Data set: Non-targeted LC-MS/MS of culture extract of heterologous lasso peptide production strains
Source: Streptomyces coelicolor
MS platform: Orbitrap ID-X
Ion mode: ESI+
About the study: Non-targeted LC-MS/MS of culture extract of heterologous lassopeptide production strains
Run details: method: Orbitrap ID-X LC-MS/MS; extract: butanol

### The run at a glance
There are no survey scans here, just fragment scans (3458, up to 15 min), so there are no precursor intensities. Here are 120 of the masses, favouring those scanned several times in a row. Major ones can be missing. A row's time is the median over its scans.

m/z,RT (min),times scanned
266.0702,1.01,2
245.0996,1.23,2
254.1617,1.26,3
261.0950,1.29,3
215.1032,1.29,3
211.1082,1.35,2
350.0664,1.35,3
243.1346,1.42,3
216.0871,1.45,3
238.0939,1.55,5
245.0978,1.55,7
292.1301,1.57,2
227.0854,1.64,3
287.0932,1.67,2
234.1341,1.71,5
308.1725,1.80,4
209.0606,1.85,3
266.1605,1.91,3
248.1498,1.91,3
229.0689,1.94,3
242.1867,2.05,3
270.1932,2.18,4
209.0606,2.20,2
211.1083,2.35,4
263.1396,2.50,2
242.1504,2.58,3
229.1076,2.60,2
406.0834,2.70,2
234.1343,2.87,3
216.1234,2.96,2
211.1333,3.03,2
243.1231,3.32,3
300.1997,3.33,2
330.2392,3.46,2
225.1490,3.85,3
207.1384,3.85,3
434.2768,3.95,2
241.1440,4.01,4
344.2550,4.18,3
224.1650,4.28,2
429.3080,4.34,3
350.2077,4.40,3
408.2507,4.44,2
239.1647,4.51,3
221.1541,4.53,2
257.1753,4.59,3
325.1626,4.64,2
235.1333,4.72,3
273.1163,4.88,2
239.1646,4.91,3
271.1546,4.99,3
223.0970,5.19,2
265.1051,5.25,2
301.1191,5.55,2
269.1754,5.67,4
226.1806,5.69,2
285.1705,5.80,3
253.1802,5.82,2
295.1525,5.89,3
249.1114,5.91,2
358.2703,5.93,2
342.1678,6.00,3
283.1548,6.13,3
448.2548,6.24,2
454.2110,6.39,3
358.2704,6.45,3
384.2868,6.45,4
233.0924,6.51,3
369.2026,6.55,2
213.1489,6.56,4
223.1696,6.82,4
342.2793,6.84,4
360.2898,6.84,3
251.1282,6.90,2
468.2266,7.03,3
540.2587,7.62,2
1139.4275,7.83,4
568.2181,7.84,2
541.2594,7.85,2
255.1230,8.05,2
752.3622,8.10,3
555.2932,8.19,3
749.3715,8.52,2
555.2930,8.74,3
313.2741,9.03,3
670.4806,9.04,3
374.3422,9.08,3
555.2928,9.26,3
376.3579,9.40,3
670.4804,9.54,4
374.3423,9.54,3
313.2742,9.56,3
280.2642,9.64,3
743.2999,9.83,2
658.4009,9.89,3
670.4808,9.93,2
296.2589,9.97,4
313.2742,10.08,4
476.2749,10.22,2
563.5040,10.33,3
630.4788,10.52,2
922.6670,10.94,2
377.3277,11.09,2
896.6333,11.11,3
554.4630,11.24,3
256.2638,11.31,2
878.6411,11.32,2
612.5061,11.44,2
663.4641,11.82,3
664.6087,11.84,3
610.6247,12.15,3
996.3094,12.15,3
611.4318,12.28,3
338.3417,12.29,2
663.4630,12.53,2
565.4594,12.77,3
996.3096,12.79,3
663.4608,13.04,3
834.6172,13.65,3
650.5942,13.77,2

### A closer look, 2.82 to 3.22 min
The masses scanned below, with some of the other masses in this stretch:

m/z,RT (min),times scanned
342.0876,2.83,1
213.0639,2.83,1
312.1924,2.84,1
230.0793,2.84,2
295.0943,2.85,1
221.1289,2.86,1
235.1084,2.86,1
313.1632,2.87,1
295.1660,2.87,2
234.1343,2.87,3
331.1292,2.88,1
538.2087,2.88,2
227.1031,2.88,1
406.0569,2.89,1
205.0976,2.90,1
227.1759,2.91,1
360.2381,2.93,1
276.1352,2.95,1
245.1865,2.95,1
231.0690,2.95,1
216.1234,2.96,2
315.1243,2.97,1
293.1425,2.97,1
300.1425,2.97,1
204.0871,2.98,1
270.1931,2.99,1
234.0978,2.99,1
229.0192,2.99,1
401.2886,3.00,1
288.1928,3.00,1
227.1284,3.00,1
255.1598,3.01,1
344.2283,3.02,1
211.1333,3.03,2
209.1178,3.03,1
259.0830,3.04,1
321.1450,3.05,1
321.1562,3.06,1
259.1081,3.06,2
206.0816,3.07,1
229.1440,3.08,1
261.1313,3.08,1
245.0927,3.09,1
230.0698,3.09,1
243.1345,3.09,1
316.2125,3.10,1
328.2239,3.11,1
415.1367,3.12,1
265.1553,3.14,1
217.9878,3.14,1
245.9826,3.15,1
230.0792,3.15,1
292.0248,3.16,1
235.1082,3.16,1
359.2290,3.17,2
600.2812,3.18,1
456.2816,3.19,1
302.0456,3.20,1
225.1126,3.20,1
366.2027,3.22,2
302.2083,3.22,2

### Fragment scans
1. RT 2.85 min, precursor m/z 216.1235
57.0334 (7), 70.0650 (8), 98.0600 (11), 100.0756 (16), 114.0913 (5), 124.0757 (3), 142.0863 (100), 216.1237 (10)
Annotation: The ion is C10H18NO4+.
Annotated peaks:
- m/z 57.0334 C3H5O+
- m/z 70.0650 C4H8N+
- m/z 98.0600 C5H8NO+
- m/z 100.0756 C5H10NO+
- m/z 114.0913 C6H12NO+
- m/z 142.0863 C7H12NO2+ (C3H6O2 lost)
- m/z 216.1237 C10H18NO4+ precursor

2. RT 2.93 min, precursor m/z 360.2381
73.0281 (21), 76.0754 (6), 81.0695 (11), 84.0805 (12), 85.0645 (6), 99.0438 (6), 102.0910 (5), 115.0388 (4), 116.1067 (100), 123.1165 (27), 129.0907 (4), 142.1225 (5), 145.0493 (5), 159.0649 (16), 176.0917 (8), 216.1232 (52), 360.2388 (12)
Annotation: C18H34NO6+; most likely C18H33NO6 as [M+H]+. No structure assigned.
Annotated peaks:
- m/z 73.0281 C3H5O2+
- m/z 76.0754 C3H10NO+
- m/z 81.0695 C6H9+
- m/z 84.0805 C5H10N+
- m/z 85.0645 C5H9O+
- m/z 99.0438 C5H7O2+
- m/z 102.0910 C5H12NO+
- m/z 115.0388 C5H7O3+
- m/z 116.1067 C6H14NO+
- m/z 123.1165 C9H15+
- m/z 142.1225 C8H16NO+
- m/z 145.0493 C6H9O4+
- m/z 159.0649 C7H11O4+
- m/z 176.0917 C7H14NO4+
- m/z 216.1232 C10H18NO4+
- m/z 360.2388 C18H34NO6+ precursor

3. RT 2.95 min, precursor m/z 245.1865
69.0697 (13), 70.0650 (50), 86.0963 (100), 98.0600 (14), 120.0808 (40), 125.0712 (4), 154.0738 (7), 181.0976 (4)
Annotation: C12H25N2O3+; most likely C12H24N2O3 as [M+H]+. No structure assigned. Class: Carboxylic acids and derivatives.
Chance of each structure for C12H24N2O3 [M+H]+:
- Isoleucylisoleucine, CCC(C)C(N)C(=O)NC(C(=O)O)C(C)CC: 0.08
- H-Leu-Ile-OH, CCC(C)C(NC(=O)C(N)CC(C)C)C(=O)O: 0.06
- Leucylleucine, CC(C)CC(N)C(=O)NC(CC(C)C)C(=O)O: 0.05
- H-Ile-Leu-OH, CCC(C)C(N)C(=O)NC(CC(C)C)C(=O)O: 0.04
- other: 0.77
Annotated peaks:
- m/z 69.0697 C5H9+
- m/z 70.0650 C4H8N+
- m/z 86.0963 C5H12N+
- m/z 98.0600 C5H8NO+
- m/z 120.0808 C8H10N+

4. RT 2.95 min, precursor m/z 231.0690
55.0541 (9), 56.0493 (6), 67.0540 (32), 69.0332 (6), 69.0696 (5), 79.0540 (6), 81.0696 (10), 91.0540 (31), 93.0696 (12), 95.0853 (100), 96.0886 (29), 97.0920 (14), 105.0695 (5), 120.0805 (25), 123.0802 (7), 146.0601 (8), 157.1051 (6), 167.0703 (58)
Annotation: Ranked ion formulas (unconfirmed): C10H15O4S+ 0.48. Small ions: 123.0802 C8H11O+, 105.0695 C8H9+, 95.0853 C7H11+, 93.0696 C7H9+, 91.0540 C7H7+, 81.0696 C6H9+, 79.0540 C6H7+, 69.0696 C5H9+, 69.0332 C4H5O+, 67.0540 C5H7+, 55.0541 C4H7+.

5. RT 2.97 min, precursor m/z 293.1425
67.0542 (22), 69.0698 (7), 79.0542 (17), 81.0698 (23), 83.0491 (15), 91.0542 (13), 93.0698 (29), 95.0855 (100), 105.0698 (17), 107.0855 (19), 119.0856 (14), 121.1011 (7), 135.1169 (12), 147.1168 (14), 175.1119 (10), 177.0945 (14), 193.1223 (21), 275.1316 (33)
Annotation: Ranked ion formulas (unconfirmed): C13H25O5S+ 0.89. The first would be C13H24O5S as [M+H]+. Under C13H25O5S+: fragments: 275.1316 C13H23O4S+, 193.1223 C12H17O2+, 177.0945 C8H17O2S+, 175.1119 C12H15O+, 147.1168 C11H15+, 135.1169 C10H15+, 121.1011 C9H13+, 119.0856 C9H11+, 107.0855 C8H11+, 105.0698 C8H9+, 95.0855 C7H11+, 93.0698 C7H9+, 91.0542 C7H7+, 83.0491 C5H7O+, 81.0698 C6H9+, 79.0542 C6H7+, 69.0698 C5H9+, 67.0542 C5H7+. Precursor loses H2O to 275.1316.

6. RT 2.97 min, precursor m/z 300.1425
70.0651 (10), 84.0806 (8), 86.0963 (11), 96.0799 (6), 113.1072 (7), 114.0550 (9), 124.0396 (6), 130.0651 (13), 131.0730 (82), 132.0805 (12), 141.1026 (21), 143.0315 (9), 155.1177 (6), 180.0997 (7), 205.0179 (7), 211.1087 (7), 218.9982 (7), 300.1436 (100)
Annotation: Small ions: 155.1177 C8H15N2O+, 141.1026 C7H13N2O+, 132.0805 C9H10N+, 130.0651 C9H8N+, 124.0396 C6H6NO2+, 114.0550 C5H8NO2+, 113.1072 C6H13N2+, 86.0963 C5H12N+, 84.0806 C5H10N+, 70.0651 C4H8N+.

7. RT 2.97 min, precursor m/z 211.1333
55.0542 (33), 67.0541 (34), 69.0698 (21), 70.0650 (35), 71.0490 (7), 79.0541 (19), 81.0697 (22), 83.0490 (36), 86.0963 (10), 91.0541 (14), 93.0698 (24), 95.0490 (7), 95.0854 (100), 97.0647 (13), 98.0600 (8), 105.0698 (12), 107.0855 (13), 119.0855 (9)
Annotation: Small ions: 119.0855 C9H11+, 107.0855 C8H11+, 105.0698 C8H9+, 97.0647 C6H9O+, 95.0854 C7H11+, 95.0490 C6H7O+, 93.0698 C7H9+, 91.0541 C7H7+, 86.0963 C5H12N+, 83.0490 C5H7O+, 81.0697 C6H9+, 79.0541 C6H7+, 71.0490 C4H7O+, 69.0698 C5H9+, 67.0541 C5H7+, 55.0542 C4H7+.

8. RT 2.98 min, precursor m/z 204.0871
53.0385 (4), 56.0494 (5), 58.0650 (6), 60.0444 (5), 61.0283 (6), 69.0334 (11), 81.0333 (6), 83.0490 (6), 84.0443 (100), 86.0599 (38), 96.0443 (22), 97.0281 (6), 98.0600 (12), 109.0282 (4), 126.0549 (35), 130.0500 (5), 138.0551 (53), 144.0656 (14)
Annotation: Tentatively N-acetylglucosamine, CC(=O)NC1C(O)OC(CO)C(O)C1O or a related isomer (C8H15NO6, [M+H-H2O]+). Class: Organooxygen compounds.
Chance of each structure:
- N-acetylglucosamine, CC(=O)NC1C(O)OC(CO)C(O)C1O as [M+H-H2O]+: 0.13
- N-Acetyl-D-Mannosamine, CC(=O)NC(C=O)C(O)C(O)C(O)CO as [M+H-H2O]+: 0.12
- CC(=O)NC1C2OCC(O2)C(O)C1O as [M+H]+: 0.10
- CC(=O)NC1C(O)C(O)OC(CO)C1O as [M+H-H2O]+: 0.04
- other: 0.61
Annotated peaks:
- m/z 53.0385 C4H5+
- m/z 56.0494 C3H6N+
- m/z 58.0650 C3H8N+
- m/z 60.0444 C2H6NO+
- m/z 61.0283 C2H5O2+
- m/z 69.0334 C4H5O+
- m/z 81.0333 C5H5O+
- m/z 83.0490 C5H7O+
- m/z 84.0443 C4H6NO+
- m/z 86.0599 C4H8NO+
- m/z 96.0443 C5H6NO+
- m/z 97.0281 C5H5O2+
- m/z 98.0600 C5H8NO+
- m/z 109.0282 C6H5O2+
- m/z 126.0549 C6H8NO2+ (C2H6O3 lost)
- m/z 130.0500 C5H8NO3+ (C3H6O2 lost)
- m/z 138.0551 C7H8NO2+
- m/z 144.0656 C6H10NO3+ (C2H4O2 lost)

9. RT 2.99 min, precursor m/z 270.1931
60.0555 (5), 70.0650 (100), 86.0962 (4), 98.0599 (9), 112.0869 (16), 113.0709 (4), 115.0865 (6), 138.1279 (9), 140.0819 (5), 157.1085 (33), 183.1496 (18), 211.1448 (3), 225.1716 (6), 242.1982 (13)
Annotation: Tentatively cyclo(L-Leu-Arg), CC(C)CC1NC(=O)C(CCCNC(=N)N)NC1=O or a related isomer (C12H23N5O2, [M+H]+).
Chance of each structure for C12H23N5O2 [M+H]+:
- cyclo(L-Leu-Arg), CC(C)CC1NC(=O)C(CCCNC(=N)N)NC1=O: 0.43
- CCC(C)C1NC(=O)C(CCCNC(=N)N)NC1=O (in silico): 0.05
- other: 0.52
Annotated peaks:
- m/z 70.0650 C4H8N+
- m/z 86.0962 C5H12N+
- m/z 98.0599 C5H8NO+
- m/z 112.0869 C5H10N3+
- m/z 115.0865 C5H11N2O+
- m/z 138.1279 C9H16N+
- m/z 140.0819 C6H10N3O+
- m/z 157.1085 C6H13N4O+
- m/z 183.1496 C10H19N2O+ (C2H5N3O lost)
- m/z 225.1716 C11H21N4O+ (CH3NO lost)
- m/z 242.1982 C11H24N5O+ (CO lost)

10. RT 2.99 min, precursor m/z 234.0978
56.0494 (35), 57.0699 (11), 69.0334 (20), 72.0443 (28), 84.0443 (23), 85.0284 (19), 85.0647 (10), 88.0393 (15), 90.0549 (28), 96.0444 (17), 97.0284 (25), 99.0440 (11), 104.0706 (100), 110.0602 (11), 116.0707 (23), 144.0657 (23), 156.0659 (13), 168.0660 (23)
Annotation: C9H16NO6+; most likely C9H15NO6 as [M+H]+. No structure assigned.
Annotated peaks:
- m/z 56.0494 C3H6N+
- m/z 57.0699 C4H9+
- m/z 69.0334 C4H5O+
- m/z 72.0443 C3H6NO+
- m/z 84.0443 C4H6NO+
- m/z 85.0284 C4H5O2+
- m/z 85.0647 C5H9O+
- m/z 88.0393 C3H6NO2+
- m/z 90.0549 C3H8NO2+
- m/z 96.0444 C5H6NO+
- m/z 97.0284 C5H5O2+
- m/z 99.0440 C5H7O2+
- m/z 104.0706 C4H10NO2+
- m/z 110.0602 C6H8NO+
- m/z 116.0707 C5H10NO2+
- m/z 144.0657 C6H10NO3+ (C3H6O3 lost)
- m/z 156.0659 C7H10NO3+ (C2H6O3 lost)
- m/z 168.0660 C8H10NO3+

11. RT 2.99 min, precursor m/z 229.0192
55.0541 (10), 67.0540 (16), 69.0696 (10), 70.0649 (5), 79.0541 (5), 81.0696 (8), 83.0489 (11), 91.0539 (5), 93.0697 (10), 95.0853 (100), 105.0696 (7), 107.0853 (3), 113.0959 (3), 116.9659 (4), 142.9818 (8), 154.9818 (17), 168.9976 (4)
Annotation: Ranked ion formulas (unconfirmed): C11H11Cl2O+ 0.10.

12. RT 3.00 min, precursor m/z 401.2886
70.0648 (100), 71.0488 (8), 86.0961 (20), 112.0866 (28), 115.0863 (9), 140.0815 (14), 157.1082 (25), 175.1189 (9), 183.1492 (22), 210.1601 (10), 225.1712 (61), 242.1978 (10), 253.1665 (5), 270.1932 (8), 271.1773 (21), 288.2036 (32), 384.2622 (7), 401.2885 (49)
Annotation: Tentatively Arg-Ile-Ile, CCC(C)C(NC(=O)C(NC(=O)C(N)CCCN=C(N)N)C(C)CC)C(=O)O or a related isomer (C18H36N6O4, [M+H]+). Class: Polypeptides.
Chance of each structure for C18H36N6O4 [M+H]+:
- Arg-Ile-Ile, CCC(C)C(NC(=O)C(NC(=O)C(N)CCCN=C(N)N)C(C)CC)C(=O)O: 0.10
- Arg-Leu-Leu, CC(C)CC(NC(=O)C(CC(C)C)NC(=O)C(N)CCCN=C(N)N)C(=O)O: 0.05
- Arg-Leu-Ile, CCC(C)C(NC(=O)C(CC(C)C)NC(=O)C(N)CCCN=C(N)N)C(=O)O: 0.04
- other: 0.81
Annotated peaks:
- m/z 70.0648 C4H8N+
- m/z 71.0488 C4H7O+
- m/z 86.0961 C5H12N+
- m/z 112.0866 C5H10N3+
- m/z 115.0863 C5H11N2O+
- m/z 140.0815 C6H10N3O+
- m/z 157.1082 C6H13N4O+
- m/z 175.1189 C6H15N4O2+
- m/z 183.1492 C10H19N2O+
- m/z 210.1601 C11H20N3O+
- m/z 225.1712 C11H21N4O+
- m/z 242.1978 C11H24N5O+
- m/z 253.1665 C12H21N4O2+
- m/z 270.1932 C12H24N5O2+
- m/z 288.2036 C12H26N5O3+
- m/z 401.2885 C18H37N6O4+ precursor

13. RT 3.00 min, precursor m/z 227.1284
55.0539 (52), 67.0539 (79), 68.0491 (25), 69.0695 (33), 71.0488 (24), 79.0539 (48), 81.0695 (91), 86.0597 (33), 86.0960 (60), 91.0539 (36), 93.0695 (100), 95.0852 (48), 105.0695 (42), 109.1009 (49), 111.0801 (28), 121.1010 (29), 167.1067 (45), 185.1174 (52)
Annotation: Precursor loses C2H2O to 185.1174, C2H4O2 to 167.1067, C5H8O4 to 95.0852, C6H10O4 to 81.0695. Small ions: 121.1010 C9H13+, 111.0801 C7H11O+, 109.1009 C8H13+, 105.0695 C8H9+, 95.0852 C7H11+, 93.0695 C7H9+, 91.0539 C7H7+, 86.0960 C5H12N+, 81.0695 C6H9+, 79.0539 C6H7+, 69.0695 C5H9+, 68.0491 C4H6N+, 67.0539 C5H7+, 55.0539 C4H7+.

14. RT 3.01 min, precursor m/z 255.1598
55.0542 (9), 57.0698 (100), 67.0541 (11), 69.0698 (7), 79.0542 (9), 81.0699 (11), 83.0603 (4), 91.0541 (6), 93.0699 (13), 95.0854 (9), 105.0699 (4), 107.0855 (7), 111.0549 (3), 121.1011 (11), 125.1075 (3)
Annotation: Ion formula probably C14H23O4+.
Annotated peaks:
- m/z 55.0542 C4H7+
- m/z 57.0698 C4H9+
- m/z 67.0541 C5H7+
- m/z 69.0698 C5H9+
- m/z 79.0542 C6H7+
- m/z 81.0699 C6H9+
- m/z 91.0541 C7H7+
- m/z 93.0699 C7H9+
- m/z 95.0854 C7H11+
- m/z 107.0855 C8H11+
- m/z 121.1011 C9H13+

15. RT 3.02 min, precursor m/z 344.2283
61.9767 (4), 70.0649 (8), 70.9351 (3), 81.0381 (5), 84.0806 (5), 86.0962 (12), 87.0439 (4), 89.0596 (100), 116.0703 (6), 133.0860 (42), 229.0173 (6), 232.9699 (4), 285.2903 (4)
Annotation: [M+NH4]+ of C14H30O8, probably heptaethylene glycol, OCCOCCOCCOCCOCCOCCOCCO. Class: Organooxygen compounds.
Chance of each structure for C14H30O8 [M+NH4]+:
- heptaethylene glycol, OCCOCCOCCOCCOCCOCCOCCO: 0.88
- other: 0.12
Annotated peaks:
- m/z 87.0439 C4H7O2+
- m/z 89.0596 C4H9O2+
- m/z 133.0860 C6H13O3+

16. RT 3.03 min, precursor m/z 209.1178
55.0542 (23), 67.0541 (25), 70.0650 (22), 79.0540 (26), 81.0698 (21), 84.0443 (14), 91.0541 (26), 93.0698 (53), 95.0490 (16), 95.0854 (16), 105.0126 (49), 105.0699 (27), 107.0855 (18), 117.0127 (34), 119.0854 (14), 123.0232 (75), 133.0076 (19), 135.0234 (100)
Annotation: Small ions: 119.0854 C9H11+, 107.0855 C8H11+, 105.0699 C8H9+, 95.0854 C7H11+, 95.0490 C6H7O+, 93.0698 C7H9+, 91.0541 C7H7+, 81.0698 C6H9+, 79.0540 C6H7+, 70.0650 C4H8N+, 67.0541 C5H7+, 55.0542 C4H7+.

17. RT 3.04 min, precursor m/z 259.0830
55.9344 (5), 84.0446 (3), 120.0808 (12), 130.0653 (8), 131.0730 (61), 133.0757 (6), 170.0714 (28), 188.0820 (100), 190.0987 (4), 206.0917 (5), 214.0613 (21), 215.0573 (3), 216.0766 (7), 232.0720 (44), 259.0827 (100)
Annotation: C12H11N4O3+; most likely C12H10N4O3 as [M+H]+. No structure assigned. Class: Pteridines and derivatives.
Chance of each structure for C12H10N4O3 [M+H]+:
- 8-methoxy-7-methyl-1H-benzo[g]pteridine-2,4-dione, COc1cc2nc3[nH]c(=O)[nH]c(=O)c3nc2cc1C: 0.09
- 11-hydroxylumichrome, Cc1cc2nc3[nH]c(=O)[nH]c(=O)c3nc2cc1CO: 0.07
- other: 0.84
Annotated peaks:
- m/z 130.0653 C9H8N+
- m/z 131.0730 C9H9N+•
- m/z 170.0714 C10H8N3+ (C2H3NO3 lost)
- m/z 188.0820 C10H10N3O+ (C2HNO2 lost)
- m/z 214.0613 C11H8N3O2+ (CH3NO lost)
- m/z 216.0766 C11H10N3O2+ (HNCO lost)
- m/z 232.0720 C11H10N3O3+ (HCN lost)
- m/z 259.0827 C12H11N4O3+ precursor

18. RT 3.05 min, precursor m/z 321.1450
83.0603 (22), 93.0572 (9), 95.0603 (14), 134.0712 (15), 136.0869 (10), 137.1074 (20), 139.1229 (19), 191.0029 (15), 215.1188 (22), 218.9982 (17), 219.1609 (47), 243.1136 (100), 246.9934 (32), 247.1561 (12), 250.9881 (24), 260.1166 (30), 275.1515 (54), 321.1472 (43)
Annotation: Ion formula probably C16H21N2O5+.
Annotated peaks:
- m/z 83.0603 C4H7N2+
- m/z 95.0603 C5H7N2+
- m/z 137.1074 C8H13N2+
- m/z 139.1229 C8H15N2+
- m/z 219.1609 C14H21NO+•
- m/z 243.1136 C14H15N2O2+ (C2H6O3 lost)
- m/z 247.1561 C15H21NO2+•
- m/z 321.1472 C16H21N2O5+ precursor

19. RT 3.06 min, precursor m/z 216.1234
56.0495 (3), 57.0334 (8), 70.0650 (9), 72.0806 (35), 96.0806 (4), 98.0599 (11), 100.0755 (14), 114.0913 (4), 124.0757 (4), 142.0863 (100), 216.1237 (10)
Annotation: The ion is C10H18NO4+.
Annotated peaks:
- m/z 57.0334 C3H5O+
- m/z 70.0650 C4H8N+
- m/z 72.0806 C4H10N+
- m/z 96.0806 C6H10N+
- m/z 98.0599 C5H8NO+
- m/z 100.0755 C5H10NO+
- m/z 114.0913 C6H12NO+
- m/z 142.0863 C7H12NO2+ (C3H6O2 lost)
- m/z 216.1237 C10H18NO4+ precursor

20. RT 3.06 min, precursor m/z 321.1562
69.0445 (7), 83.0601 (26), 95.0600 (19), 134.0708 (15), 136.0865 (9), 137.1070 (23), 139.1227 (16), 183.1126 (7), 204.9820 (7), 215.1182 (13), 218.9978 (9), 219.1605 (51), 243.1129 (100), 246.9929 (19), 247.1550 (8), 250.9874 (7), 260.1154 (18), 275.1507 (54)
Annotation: C15H21N4O4+; most likely C15H20N4O4 as [M+H]+. No structure assigned.
Annotated peaks:
- m/z 69.0445 C3H5N2+
- m/z 83.0601 C4H7N2+
- m/z 95.0600 C5H7N2+
- m/z 134.0708 C7H8N3+
- m/z 136.0865 C7H10N3+
- m/z 137.1070 C8H13N2+
- m/z 139.1227 C8H15N2+
- m/z 183.1126 C9H15N2O2+
- m/z 215.1182 C13H15N2O+
- m/z 219.1605 C12H19N4+
- m/z 243.1129 C14H15N2O2+ (CH6N2O2 lost)
- m/z 247.1550 C13H19N4O+ (C2H2O3 lost)
- m/z 260.1154 C14H16N2O3+•
- m/z 275.1507 C14H19N4O2+ (CH2O2 lost)

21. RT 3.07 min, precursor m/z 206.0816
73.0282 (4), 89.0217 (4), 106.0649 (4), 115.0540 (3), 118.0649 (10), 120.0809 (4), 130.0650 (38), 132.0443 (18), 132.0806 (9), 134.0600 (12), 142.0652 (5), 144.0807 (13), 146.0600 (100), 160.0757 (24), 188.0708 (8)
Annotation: Likely Indolelactic acid, O=C(O)C(O)Cc1c[nH]c2ccccc12 or a close isomer (C11H11NO3, [M+H]+). Class: Indoles and derivatives.
Chance of each structure for C11H11NO3 [M+H]+:
- Indolelactic acid, O=C(O)C(O)Cc1c[nH]c2ccccc12: 0.42
- other: 0.58
Annotated peaks:
- m/z 106.0649 C7H8N+
- m/z 118.0649 C8H8N+ (C3H4O3 lost)
- m/z 130.0650 C9H8N+ (C2H4O3 lost)
- m/z 132.0443 C8H6NO+ (C3H6O2 lost)
- m/z 132.0806 C9H10N+ (C2H2O3 lost)
- m/z 134.0600 C8H8NO+ (C3H4O2 lost)
- m/z 142.0652 C10H8N+ (CH2O2 + H2O lost)
- m/z 144.0807 C10H10N+ (CH2O3 lost)
- m/z 146.0600 C9H8NO+ (C2H4O2 lost)
- m/z 160.0757 C10H10NO+ (CH2O2 lost)
- m/z 188.0708 C11H10NO2+ (H2O lost)

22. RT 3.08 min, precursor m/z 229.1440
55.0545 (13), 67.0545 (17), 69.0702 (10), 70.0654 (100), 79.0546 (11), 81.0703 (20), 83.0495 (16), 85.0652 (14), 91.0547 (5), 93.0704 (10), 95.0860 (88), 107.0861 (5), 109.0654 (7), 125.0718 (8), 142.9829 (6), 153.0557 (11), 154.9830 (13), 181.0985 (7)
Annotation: Small ions: 109.0654 C7H9O+, 107.0861 C8H11+, 95.0860 C7H11+, 93.0704 C7H9+, 85.0652 C5H9O+, 83.0495 C5H7O+, 81.0703 C6H9+, 79.0546 C6H7+, 70.0654 C4H8N+, 69.0702 C5H9+, 67.0545 C5H7+, 55.0545 C4H7+.

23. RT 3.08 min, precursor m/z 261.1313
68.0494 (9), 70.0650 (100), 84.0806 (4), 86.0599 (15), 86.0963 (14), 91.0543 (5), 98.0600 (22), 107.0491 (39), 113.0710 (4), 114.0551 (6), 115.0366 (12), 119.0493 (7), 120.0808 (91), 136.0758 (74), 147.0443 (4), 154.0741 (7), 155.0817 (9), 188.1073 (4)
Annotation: Ranked ion formulas (unconfirmed): C8H17N6O4+ 0.13. Small ions: 155.0817 C7H11N2O2+, 136.0758 C8H10NO+, 120.0808 C8H10N+, 114.0551 C5H8NO2+, 107.0491 C7H7O+, 98.0600 C5H8NO+, 91.0543 C7H7+, 86.0963 C5H12N+, 86.0599 C4H8NO+, 70.0650 C4H8N+, 68.0494 C4H6N+.

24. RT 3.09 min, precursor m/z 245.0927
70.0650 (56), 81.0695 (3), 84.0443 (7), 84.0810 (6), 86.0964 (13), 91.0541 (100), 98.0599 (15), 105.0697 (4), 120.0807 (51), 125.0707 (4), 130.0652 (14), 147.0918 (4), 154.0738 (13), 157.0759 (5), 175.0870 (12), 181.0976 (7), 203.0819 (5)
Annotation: C13H13N2O3+; most likely C13H12N2O3 as [M+H]+. No structure assigned.
Chance of each structure:
- 1-acetyl-3-benzylidenepiperazine-2,5-dione, CC(=O)N1CC(=O)NC(=Cc2ccccc2)C1=O as [M+H]+: 0.18
- O=C(O)CC1NC(=O)C(Cc2ccccc2)NC1=O as [M+H-H2O]+: 0.11
- other: 0.71
Annotated peaks:
- m/z 70.0650 C4H8N+
- m/z 84.0443 C4H6NO+
- m/z 91.0541 C7H7+
- m/z 98.0599 C5H8NO+
- m/z 120.0807 C8H10N+
- m/z 125.0707 C6H9N2O+
- m/z 130.0652 C9H8N+
- m/z 154.0738 C7H10N2O2+•
- m/z 157.0759 C10H9N2+ (C3H4O3 lost)
- m/z 175.0870 C10H11N2O+ (C3H2O2 lost)
- m/z 203.0819 C11H11N2O2+ (C2H2O lost)

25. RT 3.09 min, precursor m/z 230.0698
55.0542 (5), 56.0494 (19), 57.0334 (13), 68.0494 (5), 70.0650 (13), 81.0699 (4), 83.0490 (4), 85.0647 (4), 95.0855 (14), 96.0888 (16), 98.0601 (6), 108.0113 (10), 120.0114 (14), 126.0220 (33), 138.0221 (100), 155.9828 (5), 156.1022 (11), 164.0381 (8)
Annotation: C6H16NO6S+; most likely C6H15NO6S as [M+H]+. No structure assigned. Class: Organic sulfonic acids and derivatives.
Chance of each structure for C6H15NO6S [M+H]+:
- TES, O=S(=O)(O)CCNC(CO)(CO)CO: 0.21
- other: 0.79
Annotated peaks:
- m/z 55.0542 C4H7+
- m/z 56.0494 C3H6N+
- m/z 57.0334 C3H5O+
- m/z 68.0494 C4H6N+
- m/z 70.0650 C4H8N+
- m/z 81.0699 C6H9+
- m/z 83.0490 C5H7O+
- m/z 85.0647 C5H9O+
- m/z 98.0601 C5H8NO+
- m/z 108.0113 C2H6NO2S+
- m/z 120.0114 C3H6NO2S+
- m/z 126.0220 C2H8NO3S+
- m/z 138.0221 C3H8NO3S+ (C3H8O3 lost)
- m/z 164.0381 C5H10NO3S+

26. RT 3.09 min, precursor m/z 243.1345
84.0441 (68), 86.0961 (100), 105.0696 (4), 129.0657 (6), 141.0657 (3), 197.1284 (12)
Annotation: The ion is C11H19N2O4+. Class: Carboxylic acids and derivatives.
Annotated peaks:
- m/z 84.0441 C4H6NO+
- m/z 86.0961 C5H12N+
- m/z 105.0696 C8H9+
- m/z 129.0657 C5H9N2O2+
- m/z 197.1284 C10H17N2O2+ (CH2O2 lost)

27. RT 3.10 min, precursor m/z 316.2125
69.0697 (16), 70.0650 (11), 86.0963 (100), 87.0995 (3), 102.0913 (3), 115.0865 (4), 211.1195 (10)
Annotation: Ion formula probably C16H30NO5+. A better scan would help confirm this.
Annotated peaks:
- m/z 69.0697 C5H9+
- m/z 70.0650 C4H8N+
- m/z 86.0963 C5H12N+

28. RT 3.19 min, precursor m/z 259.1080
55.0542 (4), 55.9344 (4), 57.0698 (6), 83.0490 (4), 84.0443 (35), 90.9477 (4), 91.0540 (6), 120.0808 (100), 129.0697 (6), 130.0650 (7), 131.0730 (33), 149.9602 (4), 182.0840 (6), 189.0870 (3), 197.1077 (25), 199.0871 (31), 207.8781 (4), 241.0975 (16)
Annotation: The ion is C14H15N2O3+.
Annotated peaks:
- m/z 57.0698 C4H9+
- m/z 84.0443 C4H6NO+
- m/z 91.0540 C7H7+
- m/z 120.0808 C8H10N+
- m/z 129.0697 C10H9+
- m/z 130.0650 C9H8N+
- m/z 131.0730 C9H9N+•
- m/z 197.1077 C13H13N2+ (CH2O3 lost)
- m/z 199.0871 C12H11N2O+ (C2H4O2 lost)
- m/z 241.0975 C14H13N2O2+ (H2O lost)

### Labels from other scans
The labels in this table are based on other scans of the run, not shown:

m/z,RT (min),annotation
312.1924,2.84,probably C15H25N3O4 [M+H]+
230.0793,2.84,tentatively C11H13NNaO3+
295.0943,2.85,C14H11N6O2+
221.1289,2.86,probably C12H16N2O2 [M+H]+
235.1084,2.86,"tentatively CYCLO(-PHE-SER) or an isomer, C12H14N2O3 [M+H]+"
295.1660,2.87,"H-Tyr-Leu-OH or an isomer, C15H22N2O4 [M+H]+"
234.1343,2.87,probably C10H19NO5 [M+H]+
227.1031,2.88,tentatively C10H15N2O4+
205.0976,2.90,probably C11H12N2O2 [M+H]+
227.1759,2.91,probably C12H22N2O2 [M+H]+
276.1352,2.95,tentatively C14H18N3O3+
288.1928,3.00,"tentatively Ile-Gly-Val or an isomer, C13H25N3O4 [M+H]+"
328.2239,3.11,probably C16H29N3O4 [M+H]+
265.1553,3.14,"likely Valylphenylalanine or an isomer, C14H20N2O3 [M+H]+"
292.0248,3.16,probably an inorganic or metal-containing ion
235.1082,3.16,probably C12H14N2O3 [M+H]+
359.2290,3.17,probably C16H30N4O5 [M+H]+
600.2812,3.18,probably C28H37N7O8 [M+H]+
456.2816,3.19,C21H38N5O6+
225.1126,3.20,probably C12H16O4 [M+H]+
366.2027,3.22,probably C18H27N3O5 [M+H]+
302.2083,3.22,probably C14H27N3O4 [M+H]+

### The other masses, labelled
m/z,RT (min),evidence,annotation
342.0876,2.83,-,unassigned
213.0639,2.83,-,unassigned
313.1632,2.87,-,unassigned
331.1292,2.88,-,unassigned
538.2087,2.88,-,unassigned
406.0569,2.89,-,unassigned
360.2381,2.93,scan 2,probably C18H33NO6 [M+H]+
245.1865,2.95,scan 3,probably C12H24N2O3 [M+H]+
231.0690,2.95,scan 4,unassigned
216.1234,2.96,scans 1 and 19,C10H18NO4+
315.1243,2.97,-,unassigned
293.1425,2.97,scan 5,unassigned
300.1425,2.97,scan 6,unassigned
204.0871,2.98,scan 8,"tentatively N-acetylglucosamine or an isomer, C8H15NO6 [M+H-H2O]+"
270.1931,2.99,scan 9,"tentatively cyclo(L-Leu-Arg) or an isomer, C12H23N5O2 [M+H]+"
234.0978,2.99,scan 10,probably C9H15NO6 [M+H]+
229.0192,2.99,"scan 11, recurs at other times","unassigned (perhaps background, or a peak's tail)"
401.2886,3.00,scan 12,"tentatively Arg-Ile-Ile or an isomer, C18H36N6O4 [M+H]+"
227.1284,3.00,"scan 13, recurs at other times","unassigned (perhaps background, or a peak's tail)"
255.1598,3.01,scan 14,tentatively C14H23O4+
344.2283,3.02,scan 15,"likely heptaethylene glycol, C14H30O8 [M+NH4]+, usually a lab contaminant"
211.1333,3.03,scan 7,unassigned
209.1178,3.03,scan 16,unassigned
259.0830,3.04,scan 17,probably C12H10N4O3 [M+H]+
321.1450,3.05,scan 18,tentatively C16H21N2O5+
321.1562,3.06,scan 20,probably C15H20N4O4 [M+H]+
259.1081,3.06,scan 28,C14H15N2O3+
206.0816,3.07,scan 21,"likely Indolelactic acid or an isomer, C11H11NO3 [M+H]+"
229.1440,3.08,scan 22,unassigned
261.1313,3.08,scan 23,unassigned
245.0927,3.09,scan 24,probably C13H12N2O3 [M+H]+
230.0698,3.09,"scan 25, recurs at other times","probably C6H15NO6S [M+H]+ (perhaps background, or a peak's tail)"
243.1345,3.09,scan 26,C11H19N2O4+
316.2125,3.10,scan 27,tentatively C16H30NO5+
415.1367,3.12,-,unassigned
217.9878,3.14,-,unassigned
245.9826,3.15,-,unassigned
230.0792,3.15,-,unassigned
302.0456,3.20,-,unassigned